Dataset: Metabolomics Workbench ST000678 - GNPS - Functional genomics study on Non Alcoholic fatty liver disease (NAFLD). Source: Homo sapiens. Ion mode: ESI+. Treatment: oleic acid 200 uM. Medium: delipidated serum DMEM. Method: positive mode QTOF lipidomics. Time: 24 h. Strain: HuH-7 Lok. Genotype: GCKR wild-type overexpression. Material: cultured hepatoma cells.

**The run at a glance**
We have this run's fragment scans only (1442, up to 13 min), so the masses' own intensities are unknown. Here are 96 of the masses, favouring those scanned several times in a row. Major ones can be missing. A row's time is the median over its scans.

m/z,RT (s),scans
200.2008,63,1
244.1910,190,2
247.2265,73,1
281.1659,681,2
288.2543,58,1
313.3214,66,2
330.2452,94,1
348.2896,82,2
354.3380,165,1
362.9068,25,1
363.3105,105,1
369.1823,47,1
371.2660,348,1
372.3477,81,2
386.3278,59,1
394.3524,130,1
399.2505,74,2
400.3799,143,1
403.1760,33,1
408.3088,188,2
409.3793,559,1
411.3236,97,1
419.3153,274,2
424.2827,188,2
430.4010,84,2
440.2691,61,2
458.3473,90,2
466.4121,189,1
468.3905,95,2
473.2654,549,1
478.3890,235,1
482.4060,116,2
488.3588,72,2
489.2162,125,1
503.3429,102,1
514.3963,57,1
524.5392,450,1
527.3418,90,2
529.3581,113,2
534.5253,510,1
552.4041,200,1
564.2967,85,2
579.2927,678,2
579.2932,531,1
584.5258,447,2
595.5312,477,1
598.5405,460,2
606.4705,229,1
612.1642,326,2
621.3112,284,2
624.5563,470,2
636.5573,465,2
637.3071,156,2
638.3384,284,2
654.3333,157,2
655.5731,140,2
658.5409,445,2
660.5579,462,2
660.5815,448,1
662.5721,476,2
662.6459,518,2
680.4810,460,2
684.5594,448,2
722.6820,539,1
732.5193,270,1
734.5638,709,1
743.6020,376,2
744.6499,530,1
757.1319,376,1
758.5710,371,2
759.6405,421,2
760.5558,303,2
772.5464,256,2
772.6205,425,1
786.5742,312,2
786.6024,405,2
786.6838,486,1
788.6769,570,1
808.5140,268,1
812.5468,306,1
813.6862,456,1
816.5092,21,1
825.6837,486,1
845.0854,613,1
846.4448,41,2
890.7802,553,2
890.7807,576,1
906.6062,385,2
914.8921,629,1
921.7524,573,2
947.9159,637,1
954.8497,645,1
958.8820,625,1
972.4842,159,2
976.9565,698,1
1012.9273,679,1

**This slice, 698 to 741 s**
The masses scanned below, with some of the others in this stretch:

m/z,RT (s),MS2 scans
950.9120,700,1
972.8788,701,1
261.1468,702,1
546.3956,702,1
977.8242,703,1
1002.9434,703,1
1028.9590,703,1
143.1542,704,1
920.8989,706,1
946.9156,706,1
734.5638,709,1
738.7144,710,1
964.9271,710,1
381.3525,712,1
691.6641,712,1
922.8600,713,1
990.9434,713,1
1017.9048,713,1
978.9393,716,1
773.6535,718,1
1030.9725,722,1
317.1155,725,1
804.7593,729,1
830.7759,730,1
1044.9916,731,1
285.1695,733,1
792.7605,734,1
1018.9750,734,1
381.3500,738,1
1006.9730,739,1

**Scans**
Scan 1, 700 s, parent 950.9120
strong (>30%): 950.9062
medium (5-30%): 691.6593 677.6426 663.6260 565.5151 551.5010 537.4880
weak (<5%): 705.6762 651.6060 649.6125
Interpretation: triacylglycerol; TG 57:0; C60H116O6; [M+NH4]+. Only the total of carbons and double bonds is known.
Peaks:
537.4880 C34H65O4+
551.5010 C35H67O4+
649.6125 C42H81O4+
663.6260 C43H83O4+
677.6426 C44H85O4+
691.6593 C45H87O4+
705.6762 C46H89O4+
950.9062 precursor

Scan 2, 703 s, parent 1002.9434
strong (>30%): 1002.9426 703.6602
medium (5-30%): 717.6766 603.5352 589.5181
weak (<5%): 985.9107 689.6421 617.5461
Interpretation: [M+NH4]+ of TG 61:2, C64H120O6 (rule-based lipid annotation).
Peaks:
589.5181 C38H69O4+
603.5352 C39H71O4+
617.5461 C40H73O4+
689.6421 C45H85O4+
703.6602 C46H87O4+
717.6766 C47H89O4+
985.9107 C64H121O6+ (NH3 lost)
1002.9426 precursor

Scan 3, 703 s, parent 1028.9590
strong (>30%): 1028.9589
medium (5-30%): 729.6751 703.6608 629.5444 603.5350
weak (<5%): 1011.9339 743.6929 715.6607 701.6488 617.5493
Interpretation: C66H126NO6+; most likely C66H122O6 as [M+NH4]+. No structure assigned. Confidence 0.90.
Peaks:
603.5350 C39H71O4+
617.5493 C40H73O4+
703.6608 C46H87O4+
715.6607 C47H87O4+
729.6751 C48H89O4+
743.6929 C49H91O4+
1011.9339 C66H123O6+ (NH3 lost)
1028.9589 precursor

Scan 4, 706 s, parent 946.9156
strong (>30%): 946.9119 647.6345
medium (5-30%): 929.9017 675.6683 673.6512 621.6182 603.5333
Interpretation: Tentative composition C61H120NO5+.
Peaks:
621.6182 C41H81O3+
647.6345 C43H83O3+
673.6512 C45H85O3+
675.6683 C45H87O3+
946.9119 precursor

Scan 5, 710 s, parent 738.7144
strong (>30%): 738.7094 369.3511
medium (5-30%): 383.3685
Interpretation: Fragments are those of a cholesteryl ester. Mass fits CE 23:1, C50H88O2, as [M+NH4]+.
Peaks:
369.3511 C27H45+
383.3685 C28H47+
738.7094 precursor

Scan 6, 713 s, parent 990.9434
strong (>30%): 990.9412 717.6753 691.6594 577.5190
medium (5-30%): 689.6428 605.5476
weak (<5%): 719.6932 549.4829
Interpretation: triacylglycerol; TG 60:1; C63H120O6; [M+NH4]+.
Peaks:
577.5190 C37H69O4+
605.5476 C39H73O4+
689.6428 C45H85O4+
691.6594 C45H87O4+
717.6753 C47H89O4+
719.6932 C47H91O4+
990.9412 precursor

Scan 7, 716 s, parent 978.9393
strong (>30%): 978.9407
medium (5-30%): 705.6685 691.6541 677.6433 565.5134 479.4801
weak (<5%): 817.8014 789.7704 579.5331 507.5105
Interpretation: Level 3: TG 59:0 | C62H120O6 | [M+NH4]+.
Peaks:
479.4801 C32H63O2+
507.5105 C34H67O2+
579.5331 C37H71O4+
677.6433 C44H85O4+
789.7704 C52H101O4+ (C10H23NO2 lost)
817.8014 C54H105O4+ (C8H19NO2 lost)
978.9407 precursor

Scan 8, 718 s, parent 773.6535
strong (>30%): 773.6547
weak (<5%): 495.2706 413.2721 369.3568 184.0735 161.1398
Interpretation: Lipid: SM 39:1;O2 (C44H89N2O6P, [M+H]+).
Peaks:
184.0735 C5H15NO4P+
773.6547 precursor

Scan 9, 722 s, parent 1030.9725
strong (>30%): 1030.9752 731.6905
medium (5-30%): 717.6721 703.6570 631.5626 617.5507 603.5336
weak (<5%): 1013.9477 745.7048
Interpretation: C66H128NO6+; most likely C66H124O6 as [M+NH4]+. No structure assigned. Confidence 0.97.
Peaks:
603.5336 C39H71O4+
617.5507 C40H73O4+
631.5626 C41H75O4+
703.6570 C46H87O4+
717.6721 C47H89O4+
731.6905 C48H91O4+
745.7048 C49H93O4+
1013.9477 C66H125O6+ (NH3 lost)
1030.9752 precursor

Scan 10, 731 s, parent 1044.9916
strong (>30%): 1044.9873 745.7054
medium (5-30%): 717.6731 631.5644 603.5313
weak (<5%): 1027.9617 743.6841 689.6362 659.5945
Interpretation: Tentative composition C67H130NO6+.
Peaks:
603.5313 C39H71O4+
631.5644 C41H75O4+
659.5945 C43H79O4+
717.6731 C47H89O4+
745.7054 C49H93O4+
1027.9617 C67H127O6+ (NH3 lost)
1044.9873 precursor

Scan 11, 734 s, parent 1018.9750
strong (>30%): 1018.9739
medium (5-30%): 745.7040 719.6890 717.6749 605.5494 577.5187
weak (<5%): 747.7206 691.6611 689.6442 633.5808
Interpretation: Level 3: TG 62:1 | C65H124O6 | [M+NH4]+. Sum composition; the individual chains are not resolved.
Peaks:
577.5187 C37H69O4+
605.5494 C39H73O4+
633.5808 C41H77O4+
689.6442 C45H85O4+
691.6611 C45H87O4+
717.6749 C47H89O4+
719.6890 C47H91O4+
745.7040 C49H93O4+
747.7206 C49H95O4+
1018.9739 precursor

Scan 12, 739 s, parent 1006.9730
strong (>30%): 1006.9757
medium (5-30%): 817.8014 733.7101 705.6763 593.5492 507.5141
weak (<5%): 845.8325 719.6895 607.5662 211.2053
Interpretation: Level 3: TG 61:0 | C64H124O6 | [M+NH4]+. Only the total of carbons and double bonds is known.
Peaks:
211.2053 C14H27O+
507.5141 C34H67O2+
593.5492 C38H73O4+
607.5662 C39H75O4+
705.6763 C46H89O4+
719.6895 C47H91O4+
733.7101 C48H93O4+
817.8014 C54H105O4+ (C10H23NO2 lost)
845.8325 C56H109O4+ (C8H19NO2 lost)
1006.9757 precursor

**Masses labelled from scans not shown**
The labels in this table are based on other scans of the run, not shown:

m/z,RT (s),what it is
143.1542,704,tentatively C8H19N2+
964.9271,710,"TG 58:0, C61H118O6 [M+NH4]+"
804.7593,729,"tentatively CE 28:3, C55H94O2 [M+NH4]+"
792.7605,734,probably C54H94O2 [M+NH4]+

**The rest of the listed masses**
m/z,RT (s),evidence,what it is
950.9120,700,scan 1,"TG 57:0, C60H116O6 [M+NH4]+"
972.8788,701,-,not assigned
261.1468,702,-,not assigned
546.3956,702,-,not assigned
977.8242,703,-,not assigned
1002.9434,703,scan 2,"TG 61:2, C64H120O6 [M+NH4]+"
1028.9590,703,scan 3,probably C66H122O6 [M+NH4]+
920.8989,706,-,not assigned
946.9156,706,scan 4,tentatively C61H120NO5+
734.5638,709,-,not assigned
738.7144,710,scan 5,"CE 23:1, C50H88O2 [M+NH4]+"
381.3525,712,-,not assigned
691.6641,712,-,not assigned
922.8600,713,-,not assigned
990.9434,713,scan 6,"TG 60:1, C63H120O6 [M+NH4]+"
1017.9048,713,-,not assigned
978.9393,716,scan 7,"TG 59:0, C62H120O6 [M+NH4]+"
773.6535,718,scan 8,"SM 39:1;O2, C44H89N2O6P [M+H]+"
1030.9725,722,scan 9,probably C66H124O6 [M+NH4]+
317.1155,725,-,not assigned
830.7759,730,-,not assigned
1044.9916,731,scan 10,tentatively C67H130NO6+
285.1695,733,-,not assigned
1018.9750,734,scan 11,"TG 62:1, C65H124O6 [M+NH4]+"
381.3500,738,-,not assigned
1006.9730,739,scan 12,"TG 61:0, C64H124O6 [M+NH4]+"